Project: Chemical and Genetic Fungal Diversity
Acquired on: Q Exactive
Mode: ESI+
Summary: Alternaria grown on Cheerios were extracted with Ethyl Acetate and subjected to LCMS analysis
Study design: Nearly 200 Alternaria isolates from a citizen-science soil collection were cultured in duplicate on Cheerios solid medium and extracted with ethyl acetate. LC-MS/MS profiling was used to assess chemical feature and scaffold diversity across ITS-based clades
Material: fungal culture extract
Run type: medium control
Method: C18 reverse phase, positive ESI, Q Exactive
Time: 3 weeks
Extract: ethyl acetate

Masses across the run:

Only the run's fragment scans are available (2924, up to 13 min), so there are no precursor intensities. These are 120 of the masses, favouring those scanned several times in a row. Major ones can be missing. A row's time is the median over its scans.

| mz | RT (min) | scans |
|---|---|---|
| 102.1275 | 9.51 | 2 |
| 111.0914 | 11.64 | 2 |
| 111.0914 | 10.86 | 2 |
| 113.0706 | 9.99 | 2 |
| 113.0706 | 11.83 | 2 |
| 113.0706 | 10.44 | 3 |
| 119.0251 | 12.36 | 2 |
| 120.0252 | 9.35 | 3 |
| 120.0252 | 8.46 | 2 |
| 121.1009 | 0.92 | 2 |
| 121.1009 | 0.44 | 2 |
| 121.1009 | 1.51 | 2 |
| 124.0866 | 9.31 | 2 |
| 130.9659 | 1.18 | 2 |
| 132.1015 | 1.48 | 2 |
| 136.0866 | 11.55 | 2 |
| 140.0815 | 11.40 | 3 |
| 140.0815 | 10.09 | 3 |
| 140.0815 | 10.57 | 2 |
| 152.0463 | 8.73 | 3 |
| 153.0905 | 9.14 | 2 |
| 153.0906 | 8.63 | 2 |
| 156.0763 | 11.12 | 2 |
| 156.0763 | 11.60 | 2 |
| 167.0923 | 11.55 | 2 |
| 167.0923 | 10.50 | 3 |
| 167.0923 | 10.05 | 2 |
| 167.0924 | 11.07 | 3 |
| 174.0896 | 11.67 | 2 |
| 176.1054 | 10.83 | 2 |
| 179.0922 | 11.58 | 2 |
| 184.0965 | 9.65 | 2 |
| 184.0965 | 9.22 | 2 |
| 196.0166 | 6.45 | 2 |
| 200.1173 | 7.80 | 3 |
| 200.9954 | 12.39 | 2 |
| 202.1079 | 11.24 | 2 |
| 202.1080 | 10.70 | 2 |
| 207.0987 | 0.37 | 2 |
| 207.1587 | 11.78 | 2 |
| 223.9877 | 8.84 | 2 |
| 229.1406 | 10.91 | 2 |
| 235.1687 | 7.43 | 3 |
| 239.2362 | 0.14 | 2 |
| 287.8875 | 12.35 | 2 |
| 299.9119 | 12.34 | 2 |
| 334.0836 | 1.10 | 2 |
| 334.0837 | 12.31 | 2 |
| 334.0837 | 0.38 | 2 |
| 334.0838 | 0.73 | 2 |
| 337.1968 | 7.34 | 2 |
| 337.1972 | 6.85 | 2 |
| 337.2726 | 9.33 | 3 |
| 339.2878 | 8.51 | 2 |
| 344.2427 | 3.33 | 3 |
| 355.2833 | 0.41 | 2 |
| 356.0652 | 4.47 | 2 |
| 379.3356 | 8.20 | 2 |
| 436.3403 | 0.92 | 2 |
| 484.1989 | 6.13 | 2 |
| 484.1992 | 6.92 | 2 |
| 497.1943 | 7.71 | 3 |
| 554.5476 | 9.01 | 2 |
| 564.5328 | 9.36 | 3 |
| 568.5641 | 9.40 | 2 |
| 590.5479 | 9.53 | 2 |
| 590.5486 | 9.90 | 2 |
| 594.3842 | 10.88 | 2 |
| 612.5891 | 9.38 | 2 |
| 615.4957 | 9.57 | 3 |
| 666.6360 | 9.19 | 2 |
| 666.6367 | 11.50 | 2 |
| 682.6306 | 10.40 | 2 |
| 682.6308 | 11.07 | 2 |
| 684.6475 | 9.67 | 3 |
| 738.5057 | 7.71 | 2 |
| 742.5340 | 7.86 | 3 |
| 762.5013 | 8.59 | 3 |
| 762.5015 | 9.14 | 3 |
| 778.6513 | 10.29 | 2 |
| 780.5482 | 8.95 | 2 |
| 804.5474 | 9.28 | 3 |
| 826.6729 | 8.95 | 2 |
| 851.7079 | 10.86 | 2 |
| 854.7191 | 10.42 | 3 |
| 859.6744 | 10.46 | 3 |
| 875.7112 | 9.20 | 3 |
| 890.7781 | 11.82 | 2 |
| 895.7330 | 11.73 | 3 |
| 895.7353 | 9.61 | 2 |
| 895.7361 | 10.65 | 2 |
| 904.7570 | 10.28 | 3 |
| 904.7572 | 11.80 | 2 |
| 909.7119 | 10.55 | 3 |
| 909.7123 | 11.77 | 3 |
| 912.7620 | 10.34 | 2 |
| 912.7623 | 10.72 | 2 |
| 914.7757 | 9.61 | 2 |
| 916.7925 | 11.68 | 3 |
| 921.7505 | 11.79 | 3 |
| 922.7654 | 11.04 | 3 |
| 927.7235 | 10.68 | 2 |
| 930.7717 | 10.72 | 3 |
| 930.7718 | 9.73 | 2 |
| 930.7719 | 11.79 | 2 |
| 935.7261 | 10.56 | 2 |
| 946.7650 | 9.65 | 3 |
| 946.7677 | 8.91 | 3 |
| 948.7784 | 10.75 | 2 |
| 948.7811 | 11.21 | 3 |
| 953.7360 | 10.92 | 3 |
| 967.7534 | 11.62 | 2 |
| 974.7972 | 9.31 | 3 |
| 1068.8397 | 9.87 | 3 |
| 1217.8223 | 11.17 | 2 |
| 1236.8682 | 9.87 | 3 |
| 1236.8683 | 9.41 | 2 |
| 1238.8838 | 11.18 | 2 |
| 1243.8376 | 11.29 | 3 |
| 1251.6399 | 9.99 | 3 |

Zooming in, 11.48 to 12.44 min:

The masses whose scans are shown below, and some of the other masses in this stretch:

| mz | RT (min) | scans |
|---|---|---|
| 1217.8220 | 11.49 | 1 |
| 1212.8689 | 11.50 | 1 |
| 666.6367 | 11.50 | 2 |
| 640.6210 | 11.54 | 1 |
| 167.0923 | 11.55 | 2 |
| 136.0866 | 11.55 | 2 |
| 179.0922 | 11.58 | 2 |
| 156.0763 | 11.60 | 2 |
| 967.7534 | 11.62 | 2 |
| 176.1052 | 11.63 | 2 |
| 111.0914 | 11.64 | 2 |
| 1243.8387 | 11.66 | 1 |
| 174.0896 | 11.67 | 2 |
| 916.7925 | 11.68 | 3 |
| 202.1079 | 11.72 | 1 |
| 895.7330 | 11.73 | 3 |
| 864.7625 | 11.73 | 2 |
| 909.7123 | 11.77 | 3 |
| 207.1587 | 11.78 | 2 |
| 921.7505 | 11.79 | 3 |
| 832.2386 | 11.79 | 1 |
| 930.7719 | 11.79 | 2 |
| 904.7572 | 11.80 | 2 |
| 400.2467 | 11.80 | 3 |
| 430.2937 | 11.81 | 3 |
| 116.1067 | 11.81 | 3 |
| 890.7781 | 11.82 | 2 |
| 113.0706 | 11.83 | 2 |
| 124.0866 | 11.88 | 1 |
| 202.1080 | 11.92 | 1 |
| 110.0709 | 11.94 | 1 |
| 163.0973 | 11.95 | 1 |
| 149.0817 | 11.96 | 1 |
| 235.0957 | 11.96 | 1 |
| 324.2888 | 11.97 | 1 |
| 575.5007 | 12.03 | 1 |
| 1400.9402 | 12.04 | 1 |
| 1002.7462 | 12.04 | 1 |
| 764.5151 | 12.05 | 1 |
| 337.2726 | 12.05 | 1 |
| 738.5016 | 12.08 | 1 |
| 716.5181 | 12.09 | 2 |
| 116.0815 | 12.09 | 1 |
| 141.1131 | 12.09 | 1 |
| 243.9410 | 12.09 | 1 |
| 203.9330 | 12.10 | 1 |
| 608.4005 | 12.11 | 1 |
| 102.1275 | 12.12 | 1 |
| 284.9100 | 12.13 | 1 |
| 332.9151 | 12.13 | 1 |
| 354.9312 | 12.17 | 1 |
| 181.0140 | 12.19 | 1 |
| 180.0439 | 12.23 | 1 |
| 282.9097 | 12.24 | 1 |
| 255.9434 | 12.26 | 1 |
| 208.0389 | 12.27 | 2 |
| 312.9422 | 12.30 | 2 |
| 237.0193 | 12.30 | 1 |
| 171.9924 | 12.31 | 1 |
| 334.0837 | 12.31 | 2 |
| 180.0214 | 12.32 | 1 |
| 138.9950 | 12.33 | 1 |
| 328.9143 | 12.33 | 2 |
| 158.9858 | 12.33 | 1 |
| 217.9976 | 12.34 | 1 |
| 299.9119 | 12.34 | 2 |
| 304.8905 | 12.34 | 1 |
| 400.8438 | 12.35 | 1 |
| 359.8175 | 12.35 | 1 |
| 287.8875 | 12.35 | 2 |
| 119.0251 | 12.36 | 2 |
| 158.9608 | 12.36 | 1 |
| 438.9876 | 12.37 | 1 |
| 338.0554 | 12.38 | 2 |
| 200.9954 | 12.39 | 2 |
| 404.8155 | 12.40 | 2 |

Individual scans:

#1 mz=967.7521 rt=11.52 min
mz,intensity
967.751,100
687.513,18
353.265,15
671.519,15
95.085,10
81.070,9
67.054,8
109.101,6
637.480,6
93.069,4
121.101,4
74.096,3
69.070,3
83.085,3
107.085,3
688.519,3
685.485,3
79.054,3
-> Low-mass fragments fit 121.101 C9H13+, 109.101 C8H13+, 107.085 C8H11+, 95.085 C7H11+, 93.069 C7H9+, 83.085 C6H11+, 81.070 C6H9+, 79.054 C6H7+, 74.096 C4H12N+, 69.070 C5H9+, 67.054 C5H7+. No confident formula. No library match.

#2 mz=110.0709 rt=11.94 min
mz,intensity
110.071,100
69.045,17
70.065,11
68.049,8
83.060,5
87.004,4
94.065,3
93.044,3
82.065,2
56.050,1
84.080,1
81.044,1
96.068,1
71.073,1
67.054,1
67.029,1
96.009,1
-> Composition C5H8N3+; not identified further. (p = 1.00).
Peaks:
  m/z 110.071 C5H8N3+ (precursor)
  m/z 93.044 C5H5N2+ (NH3 lost)
  m/z 83.060 C4H7N2+ (HCN lost)
  m/z 81.044 C4H5N2+ (CH3N lost)
  m/z 70.065 C4H8N+ (CN2 lost)
  m/z 69.045 C3H5N2+ (C2H3N lost)
  m/z 68.049 C4H6N+ (CH2N2 lost)
  m/z 56.050 C3H6N+ (C2H2N2 lost)

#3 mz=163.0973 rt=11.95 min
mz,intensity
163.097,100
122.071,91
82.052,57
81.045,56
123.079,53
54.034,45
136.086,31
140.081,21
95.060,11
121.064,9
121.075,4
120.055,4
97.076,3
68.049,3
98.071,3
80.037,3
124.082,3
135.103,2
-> Composition C8H11N4+; not identified further. (p = 1.00).
Peaks:
  m/z 163.097 C8H11N4+ (precursor)
  m/z 136.086 C7H10N3+ (HCN lost)
  m/z 123.079 C6H9N3+•
  m/z 122.071 C6H8N3+ (C2H3N lost)
  m/z 121.075 C7H9N2+ (CH2N2 lost)
  m/z 120.055 C6H6N3+ (C2H5N lost)
  m/z 95.060 C5H7N2+ (C3H4N2 lost)
  m/z 81.045 C4H5N2+ (C4H6N2 lost)
  m/z 54.034 C3H4N+

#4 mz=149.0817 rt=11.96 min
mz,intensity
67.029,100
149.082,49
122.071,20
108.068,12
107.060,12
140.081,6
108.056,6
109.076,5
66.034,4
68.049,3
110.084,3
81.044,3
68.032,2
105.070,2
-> Composition C7H9N4+; not identified further. (p = 1.00).
Peaks:
  m/z 149.082 C7H9N4+ (precursor)
  m/z 122.071 C6H8N3+ (HCN lost)
  m/z 109.076 C6H9N2+ (CN2 lost)
  m/z 108.068 C6H8N2+•
  m/z 108.056 C5H6N3+ (C2H3N lost)
  m/z 107.060 C6H7N2+ (CH2N2 lost)
  m/z 67.029 C3H3N2+ (C4H6N2 lost)
  m/z 66.034 C4H4N+ (C3H5N3 lost)

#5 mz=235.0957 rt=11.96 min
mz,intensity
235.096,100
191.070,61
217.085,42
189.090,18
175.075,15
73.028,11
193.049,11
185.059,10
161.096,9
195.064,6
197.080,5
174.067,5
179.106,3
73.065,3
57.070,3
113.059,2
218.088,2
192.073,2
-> C13H15O4+; most likely C13H14O4 as [M+H]+. No structure assigned. (p = 0.81).
Peaks:
  m/z 235.096 C13H15O4+ (precursor)
  m/z 217.085 C13H13O3+ (H2O lost)
  m/z 197.080 C10H13O4+ (C3H2 lost)
  m/z 195.064 C10H11O4+ (C3H4 lost)
  m/z 193.049 C10H9O4+ (C3H6 lost)
  m/z 191.070 C11H11O3+ (C2H4O lost)
  m/z 189.090 C12H13O2+ (CH2O2 lost)
  m/z 185.059 C12H9O2+
  m/z 179.106 C11H15O2+ (C2O2 lost)
  m/z 175.075 C11H11O2+ (C2H4O2 lost)
  m/z 161.096 C11H13O+ (C2H2O3 lost)
  m/z 73.065 C4H9O+
  m/z 73.028 C3H5O2+
  m/z 57.070 C4H9+

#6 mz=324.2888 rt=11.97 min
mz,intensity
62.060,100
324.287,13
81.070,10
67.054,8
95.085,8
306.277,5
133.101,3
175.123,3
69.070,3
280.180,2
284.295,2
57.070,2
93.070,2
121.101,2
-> Lipid NAE 18:2 (C20H37NO2, [M+H]+); chains and positions are not fixed. (p = 0.98).
Peaks:
  m/z 324.287 C20H38NO2+ (precursor)
  m/z 306.277 C20H36NO+ (H2O lost)
  m/z 95.085 C7H11+
  m/z 81.070 C6H9+
  m/z 67.054 C5H7+
  m/z 62.060 C2H8NO+

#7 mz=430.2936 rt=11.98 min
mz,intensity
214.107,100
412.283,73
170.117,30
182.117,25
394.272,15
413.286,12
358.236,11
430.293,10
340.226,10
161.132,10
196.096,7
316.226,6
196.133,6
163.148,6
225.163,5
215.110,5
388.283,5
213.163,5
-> C26H39NO4, [M+H]+, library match (level 2). SMILES CCC(C)c1c(O)c(C(=O)C2C3C(C)CC(C)CC3C=CC2C2(C)OC2C)c(O)n1C.
Peaks:
  m/z 430.293 C26H40NO4+ (precursor)
  m/z 412.283 C26H38NO3+ (H2O lost)
  m/z 394.272 C26H36NO2+ (2 H2O lost)
  m/z 388.283 C24H38NO3+ (C2H2O lost)
  m/z 358.236 C22H32NO3+ (*C1C=CC2CC(C)CC(C)C2C1C(=O)c1c(O)c(C(C)CC)n(C)c1O)
  m/z 340.226 C22H30NO2+ (C4H10O2 lost)
  m/z 316.226 C20H30NO2+
  m/z 225.163 C17H21+
  m/z 214.107 C10H16NO4+
  m/z 213.163 C16H21+
  m/z 196.133 C11H18NO2+
  m/z 196.096 C10H14NO3+ (*C(=O)c1c(O)c(C(C)CC)n(C)c1O)
  m/z 182.117 C10H16NO2+
  m/z 170.117 C9H16NO2+ (*c1c(O)c(C(C)CC)n(C)c1O)
  m/z 163.148 C12H19+
  m/z 161.132 C12H17+

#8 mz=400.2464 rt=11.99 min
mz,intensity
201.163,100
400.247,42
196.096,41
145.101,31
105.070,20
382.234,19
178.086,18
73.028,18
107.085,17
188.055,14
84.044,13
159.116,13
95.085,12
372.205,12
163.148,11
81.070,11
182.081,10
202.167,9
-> [M+H]+ of C24H33NO4. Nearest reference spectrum Altersetin, CC1CCC2C(C=CC(C=CC=CC)C2(C)C(O)=C2C(=O)C(C(C)O)N=C2O)C1; the fit is partial, so an isomer is as likely. The spectrum does not separate it from CC=CC=CC1C=CC2CC(C)CCC2C1(C)C(=O)c1c(O)[nH]c(C(C)O)c1O. Class: Organoheterocyclic compounds > Pyrrolines.
Peaks:
  m/z 400.247 C24H34NO4+ (precursor)
  m/z 201.163 C15H21+
  m/z 196.096 C10H14NO3+
  m/z 182.081 C9H12NO3+
  m/z 178.086 C10H12NO2+
  m/z 163.148 C12H19+
  m/z 159.116 C12H15+
  m/z 145.101 C11H13+
  m/z 107.085 C8H11+
  m/z 105.070 C8H9+
  m/z 95.085 C7H11+
  m/z 84.044 C4H6NO+
  m/z 81.070 C6H9+

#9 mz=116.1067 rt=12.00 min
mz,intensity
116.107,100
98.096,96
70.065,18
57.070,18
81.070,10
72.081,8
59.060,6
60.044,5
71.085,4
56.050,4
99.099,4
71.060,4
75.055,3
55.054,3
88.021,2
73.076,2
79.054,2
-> Composition C6H14NO+; not identified further. (p = 1.00).
Peaks:
  m/z 116.107 C6H14NO+ (precursor)
  m/z 98.096 C6H12N+ (H2O lost)
  m/z 81.070 C6H9+ (H2O + NH3 lost)
  m/z 72.081 C4H10N+ (C2H4O lost)
  m/z 71.085 C5H11+ (CH3NO lost)
  m/z 70.065 C4H8N+ (C2H6O lost)
  m/z 60.044 C2H6NO+ (C4H8 lost)
  m/z 57.070 C4H9+ (C2H5NO lost)
  m/z 56.050 C3H6N+ (C3H8O lost)

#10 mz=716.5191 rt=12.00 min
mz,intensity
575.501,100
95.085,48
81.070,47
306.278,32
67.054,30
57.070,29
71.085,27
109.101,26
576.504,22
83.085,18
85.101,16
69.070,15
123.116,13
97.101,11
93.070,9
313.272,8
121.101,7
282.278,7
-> PE 34:2, C39H74NO8P, [M+H]+; phosphatidylethanolamine by its class-specific fragments.
Peaks:
  m/z 575.501 C37H67O4+
  m/z 313.272 C19H37O3+
  m/z 306.278 C20H36NO+
  m/z 282.278 C18H36NO+
  m/z 123.116 C9H15+
  m/z 121.101 C9H13+
  m/z 109.101 C8H13+
  m/z 97.101 C7H13+
  m/z 95.085 C7H11+
  m/z 93.070 C7H9+
  m/z 85.101 C6H13+
  m/z 83.085 C6H11+
  m/z 81.070 C6H9+
  m/z 71.085 C5H11+
  m/z 69.070 C5H9+
  m/z 67.054 C5H7+
  m/z 57.070 C4H9+

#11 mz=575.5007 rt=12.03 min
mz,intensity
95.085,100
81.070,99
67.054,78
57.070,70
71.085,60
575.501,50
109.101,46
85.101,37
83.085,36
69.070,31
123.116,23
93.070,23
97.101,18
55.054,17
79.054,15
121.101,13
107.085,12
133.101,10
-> Composition C37H67O4+; not identified further. (p = 1.00). Likely class: Glycerolipids.
Peaks:
  m/z 575.501 C37H67O4+ (precursor)
  m/z 133.101 C10H13+
  m/z 123.116 C9H15+
  m/z 121.101 C9H13+
  m/z 109.101 C8H13+
  m/z 107.085 C8H11+
  m/z 97.101 C7H13+
  m/z 95.085 C7H11+
  m/z 93.070 C7H9+
  m/z 85.101 C6H13+
  m/z 83.085 C6H11+
  m/z 81.070 C6H9+
  m/z 79.054 C6H7+
  m/z 71.085 C5H11+
  m/z 69.070 C5H9+
  m/z 67.054 C5H7+
  m/z 57.070 C4H9+
  m/z 55.054 C4H7+

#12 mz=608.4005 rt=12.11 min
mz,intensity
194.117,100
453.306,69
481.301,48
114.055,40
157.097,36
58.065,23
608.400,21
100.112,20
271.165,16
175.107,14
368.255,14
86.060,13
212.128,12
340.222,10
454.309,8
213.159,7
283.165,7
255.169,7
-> C31H54N5O7+; most likely C31H53N5O7 as [M+H]+. No structure assigned. (p = 1.00). Likely class: Peptidomimetics.
Peaks:
  m/z 608.400 C31H54N5O7+ (precursor)
  m/z 481.301 C24H41N4O6+
  m/z 453.306 C23H41N4O5+
  m/z 340.222 C17H30N3O4+
  m/z 283.165 C14H23N2O4+
  m/z 271.165 C13H23N2O4+
  m/z 255.169 C13H23N2O3+
  m/z 213.159 C11H21N2O2+
  m/z 212.128 C11H18NO3+
  m/z 194.117 C11H16NO2+
  m/z 175.107 C7H15N2O3+
  m/z 157.097 C7H13N2O2+
  m/z 114.055 C5H8NO2+
  m/z 100.112 C6H14N+
  m/z 86.060 C4H8NO+
  m/z 58.065 C3H8N+
Possible structures for C31H53N5O7 [M+H]+ (probability):
  CCC(C)C1NC(=O)C2CCCN2C(=O)C(C(C)CC)OC(=O)CCNC(=O)C(C)N(C)C(=O)C(C(C)CC)N(C)C1=O (0.07)
  CCC(C)C1N=C(O)C2CCCN2C(=O)C(CC(C)C)OC(=O)CCN=C(O)C(C)N(C)C(=O)C(C(C)CC)N(C)C1=O (0.06)
  not listed (0.87)

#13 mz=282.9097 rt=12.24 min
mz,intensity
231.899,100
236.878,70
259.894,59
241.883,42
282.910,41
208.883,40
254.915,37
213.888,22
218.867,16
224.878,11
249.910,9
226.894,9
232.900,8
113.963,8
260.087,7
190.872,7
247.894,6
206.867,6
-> Likely inorganic or metal-containing ion. (p = 0.80)

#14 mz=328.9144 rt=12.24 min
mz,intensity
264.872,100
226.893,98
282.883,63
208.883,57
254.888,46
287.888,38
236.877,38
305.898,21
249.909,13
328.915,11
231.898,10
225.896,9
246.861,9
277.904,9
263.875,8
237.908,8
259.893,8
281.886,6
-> Likely inorganic or metal-containing ion. (p = 0.80)

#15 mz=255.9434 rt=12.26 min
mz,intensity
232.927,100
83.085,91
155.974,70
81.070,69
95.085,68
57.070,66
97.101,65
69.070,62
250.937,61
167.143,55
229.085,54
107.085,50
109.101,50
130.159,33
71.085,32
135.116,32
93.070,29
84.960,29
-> Likely inorganic or metal-containing ion. A better scan would help confirm this. (p = 0.78)

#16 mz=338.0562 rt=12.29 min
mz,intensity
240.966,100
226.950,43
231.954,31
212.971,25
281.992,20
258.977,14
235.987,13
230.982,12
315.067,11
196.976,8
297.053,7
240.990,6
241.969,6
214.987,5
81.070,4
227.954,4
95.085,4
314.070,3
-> Likely inorganic or metal-containing ion. (p = 0.80)

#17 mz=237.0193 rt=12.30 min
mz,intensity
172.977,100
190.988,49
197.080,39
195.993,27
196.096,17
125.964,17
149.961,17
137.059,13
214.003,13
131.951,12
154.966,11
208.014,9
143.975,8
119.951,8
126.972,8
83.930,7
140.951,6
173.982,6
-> Reads as iron adduct ion (FeC8H11N3O2+). A better scan would help confirm this. (p = 0.86)

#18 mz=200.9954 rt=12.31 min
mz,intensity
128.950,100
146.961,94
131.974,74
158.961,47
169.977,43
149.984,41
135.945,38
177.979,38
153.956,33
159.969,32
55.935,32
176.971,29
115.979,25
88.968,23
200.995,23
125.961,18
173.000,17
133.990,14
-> Likely inorganic or metal-containing ion. (p = 0.80)

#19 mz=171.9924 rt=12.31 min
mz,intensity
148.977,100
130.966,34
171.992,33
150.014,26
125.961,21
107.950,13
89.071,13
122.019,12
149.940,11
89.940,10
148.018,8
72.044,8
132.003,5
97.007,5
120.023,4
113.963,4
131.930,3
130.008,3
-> Likely inorganic or metal-containing ion. (p = 0.80)

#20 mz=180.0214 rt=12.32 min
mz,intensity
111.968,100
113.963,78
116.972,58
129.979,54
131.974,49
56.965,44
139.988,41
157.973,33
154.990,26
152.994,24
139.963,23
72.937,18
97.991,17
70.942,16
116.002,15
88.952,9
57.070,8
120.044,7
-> Likely inorganic or metal-containing ion. (p = 0.80)

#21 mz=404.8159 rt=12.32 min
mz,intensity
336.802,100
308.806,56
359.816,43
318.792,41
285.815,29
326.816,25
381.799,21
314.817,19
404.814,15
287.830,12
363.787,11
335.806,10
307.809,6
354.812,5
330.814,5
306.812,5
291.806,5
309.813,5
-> Likely inorganic or metal-containing ion. (p = 0.80)

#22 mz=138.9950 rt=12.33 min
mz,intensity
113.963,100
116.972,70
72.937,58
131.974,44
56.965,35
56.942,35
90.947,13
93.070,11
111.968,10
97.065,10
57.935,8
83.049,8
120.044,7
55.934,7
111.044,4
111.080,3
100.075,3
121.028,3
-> Likely inorganic or metal-containing ion. (p = 0.80)

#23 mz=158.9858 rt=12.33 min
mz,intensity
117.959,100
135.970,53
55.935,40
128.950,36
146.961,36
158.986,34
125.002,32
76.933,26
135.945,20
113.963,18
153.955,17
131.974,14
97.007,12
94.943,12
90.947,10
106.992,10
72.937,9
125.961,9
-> Likely inorganic or metal-containing ion. (p = 0.80)

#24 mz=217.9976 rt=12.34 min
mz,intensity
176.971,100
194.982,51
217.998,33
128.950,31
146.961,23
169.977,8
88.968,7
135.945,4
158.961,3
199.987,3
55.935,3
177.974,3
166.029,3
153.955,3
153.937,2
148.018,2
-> Likely inorganic or metal-containing ion. (p = 0.80)

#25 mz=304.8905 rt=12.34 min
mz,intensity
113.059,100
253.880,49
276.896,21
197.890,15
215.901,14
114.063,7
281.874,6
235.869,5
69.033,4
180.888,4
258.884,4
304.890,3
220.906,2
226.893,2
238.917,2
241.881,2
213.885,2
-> Likely inorganic or metal-containing ion. (p = 0.80)

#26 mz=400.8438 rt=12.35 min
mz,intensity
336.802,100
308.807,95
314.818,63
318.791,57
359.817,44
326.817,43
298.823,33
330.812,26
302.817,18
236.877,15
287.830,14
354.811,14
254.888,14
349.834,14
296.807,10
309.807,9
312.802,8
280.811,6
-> Likely inorganic or metal-containing ion. (p = 0.80)

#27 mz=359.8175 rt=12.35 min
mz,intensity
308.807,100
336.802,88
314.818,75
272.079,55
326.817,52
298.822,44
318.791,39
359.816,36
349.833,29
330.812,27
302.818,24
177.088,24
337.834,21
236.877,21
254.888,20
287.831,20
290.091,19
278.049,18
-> Likely inorganic or metal-containing ion. (p = 0.80)

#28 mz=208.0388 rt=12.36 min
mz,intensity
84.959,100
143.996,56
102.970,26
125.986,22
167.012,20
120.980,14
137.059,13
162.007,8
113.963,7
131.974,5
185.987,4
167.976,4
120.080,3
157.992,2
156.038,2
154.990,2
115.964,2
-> Reads as calcium adduct ion (CaC7H10N3O2+). (p = 0.63)

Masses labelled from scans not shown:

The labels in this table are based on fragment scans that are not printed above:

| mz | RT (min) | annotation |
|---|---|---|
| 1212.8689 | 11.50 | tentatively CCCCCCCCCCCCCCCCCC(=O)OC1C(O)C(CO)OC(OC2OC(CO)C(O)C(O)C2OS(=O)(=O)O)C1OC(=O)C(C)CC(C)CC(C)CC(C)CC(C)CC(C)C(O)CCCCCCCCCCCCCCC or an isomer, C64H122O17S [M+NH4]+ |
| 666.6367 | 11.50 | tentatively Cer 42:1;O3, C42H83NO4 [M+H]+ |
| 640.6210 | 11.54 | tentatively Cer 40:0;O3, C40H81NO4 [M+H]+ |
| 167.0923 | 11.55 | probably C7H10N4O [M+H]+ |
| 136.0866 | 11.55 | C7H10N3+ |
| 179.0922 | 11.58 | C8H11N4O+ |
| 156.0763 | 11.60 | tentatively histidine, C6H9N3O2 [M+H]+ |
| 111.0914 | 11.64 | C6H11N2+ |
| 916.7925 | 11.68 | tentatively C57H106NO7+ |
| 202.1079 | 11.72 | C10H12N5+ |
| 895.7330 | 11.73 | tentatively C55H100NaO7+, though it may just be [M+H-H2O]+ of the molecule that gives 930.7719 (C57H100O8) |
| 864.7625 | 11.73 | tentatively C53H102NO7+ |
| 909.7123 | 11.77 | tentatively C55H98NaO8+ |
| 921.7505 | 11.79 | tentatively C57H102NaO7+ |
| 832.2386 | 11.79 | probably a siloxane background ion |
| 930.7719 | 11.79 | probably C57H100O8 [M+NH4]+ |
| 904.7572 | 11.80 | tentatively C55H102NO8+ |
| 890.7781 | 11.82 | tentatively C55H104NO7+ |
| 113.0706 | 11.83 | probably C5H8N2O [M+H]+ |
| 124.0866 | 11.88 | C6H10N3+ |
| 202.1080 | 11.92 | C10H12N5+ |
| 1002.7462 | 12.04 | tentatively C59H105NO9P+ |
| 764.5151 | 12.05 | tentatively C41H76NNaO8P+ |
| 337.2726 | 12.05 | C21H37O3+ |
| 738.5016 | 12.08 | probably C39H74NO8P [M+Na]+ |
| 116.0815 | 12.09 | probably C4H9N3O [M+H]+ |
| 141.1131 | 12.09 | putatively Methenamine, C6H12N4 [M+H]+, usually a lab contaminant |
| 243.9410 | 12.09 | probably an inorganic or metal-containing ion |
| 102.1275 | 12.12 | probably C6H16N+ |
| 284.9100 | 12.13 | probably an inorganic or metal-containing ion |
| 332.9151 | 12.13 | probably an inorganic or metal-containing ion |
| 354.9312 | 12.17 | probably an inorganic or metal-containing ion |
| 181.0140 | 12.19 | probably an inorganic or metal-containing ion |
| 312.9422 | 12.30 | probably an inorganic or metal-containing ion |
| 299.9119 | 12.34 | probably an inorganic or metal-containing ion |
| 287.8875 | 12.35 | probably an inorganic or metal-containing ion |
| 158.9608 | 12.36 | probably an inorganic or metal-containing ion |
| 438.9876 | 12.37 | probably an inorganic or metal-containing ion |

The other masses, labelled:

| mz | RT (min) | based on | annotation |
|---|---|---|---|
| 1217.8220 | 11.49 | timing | probably [M+Na]+ of the molecule that gives 1212.8689 (C64H122O17S) |
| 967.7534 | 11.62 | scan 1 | unknown |
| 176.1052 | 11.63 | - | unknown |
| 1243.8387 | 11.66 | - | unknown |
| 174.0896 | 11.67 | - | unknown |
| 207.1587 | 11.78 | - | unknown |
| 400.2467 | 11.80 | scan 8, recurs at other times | tentatively Altersetin or an isomer, C24H33NO4 [M+H]+ (perhaps background, or a peak's tail) |
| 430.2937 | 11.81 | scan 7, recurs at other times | putatively CCC(C)c1c(O)c(C(=O)C2C3C(C)CC(C)CC3C=CC2C2(C)OC2C)c(O)n1C, C26H39NO4 [M+H]+ (perhaps background, or a peak's tail) |
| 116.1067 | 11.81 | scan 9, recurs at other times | C6H14NO+ (perhaps background, or a peak's tail) |
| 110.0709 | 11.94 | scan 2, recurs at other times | C5H8N3+ (perhaps background, or a peak's tail) |
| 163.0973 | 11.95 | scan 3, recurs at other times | C8H11N4+ (perhaps background, or a peak's tail) |
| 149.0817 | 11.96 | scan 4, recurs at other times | C7H9N4+ (perhaps background, or a peak's tail) |
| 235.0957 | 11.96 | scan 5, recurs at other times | probably C13H14O4 [M+H]+ (perhaps background, or a peak's tail) |
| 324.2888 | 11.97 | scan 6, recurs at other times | NAE 18:2, C20H37NO2 [M+H]+ (perhaps background, or a peak's tail) |
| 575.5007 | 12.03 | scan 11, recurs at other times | C37H67O4+ (perhaps background, or a peak's tail) |
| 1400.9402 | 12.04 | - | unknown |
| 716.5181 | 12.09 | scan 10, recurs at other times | PE 34:2, C39H74NO8P [M+H]+ (perhaps background, or a peak's tail) |
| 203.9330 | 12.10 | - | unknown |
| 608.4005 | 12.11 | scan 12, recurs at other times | probably C31H53N5O7 [M+H]+ (perhaps background, or a peak's tail) |
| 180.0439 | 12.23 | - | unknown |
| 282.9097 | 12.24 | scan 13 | probably an inorganic or metal-containing ion |
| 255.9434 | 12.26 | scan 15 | probably an inorganic or metal-containing ion |
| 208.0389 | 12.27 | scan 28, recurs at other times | probably a calcium adduct ion (perhaps background, or a peak's tail) |
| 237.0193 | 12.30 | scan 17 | probably an iron adduct ion |
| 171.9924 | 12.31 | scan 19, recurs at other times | probably an inorganic or metal-containing ion (perhaps background, or a peak's tail) |
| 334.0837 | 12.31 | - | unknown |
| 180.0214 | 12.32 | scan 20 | probably an inorganic or metal-containing ion |
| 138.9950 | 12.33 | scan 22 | probably an inorganic or metal-containing ion |
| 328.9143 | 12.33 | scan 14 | probably an inorganic or metal-containing ion |
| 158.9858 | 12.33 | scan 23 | probably an inorganic or metal-containing ion |
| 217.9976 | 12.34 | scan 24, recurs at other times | probably an inorganic or metal-containing ion (perhaps background, or a peak's tail) |
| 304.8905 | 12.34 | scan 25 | probably an inorganic or metal-containing ion |
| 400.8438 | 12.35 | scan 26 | probably an inorganic or metal-containing ion |
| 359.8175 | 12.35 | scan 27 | probably an inorganic or metal-containing ion |
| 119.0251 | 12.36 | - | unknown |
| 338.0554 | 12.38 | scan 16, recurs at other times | probably an inorganic or metal-containing ion (perhaps background, or a peak's tail) |
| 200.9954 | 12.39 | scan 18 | probably an inorganic or metal-containing ion |
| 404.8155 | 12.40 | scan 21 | probably an inorganic or metal-containing ion |

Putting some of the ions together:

- At 11.50 min, 2 masses probably come from one molecule, tentatively CCCCCCCCCCCCCCCCCC(=O)OC1C(O)C(CO)OC(OC2OC(CO)C(O)C(O)C2OS(=O)(=O)O)C1OC(=O)C(C)CC(C)CC(C)CC(C)CC(C)CC(C)C(O)CCCCCCCCCCCCCCC or an isomer (C64H122O17S): 1212.8689 [M+NH4]+ and 1217.8220 [M+Na]+.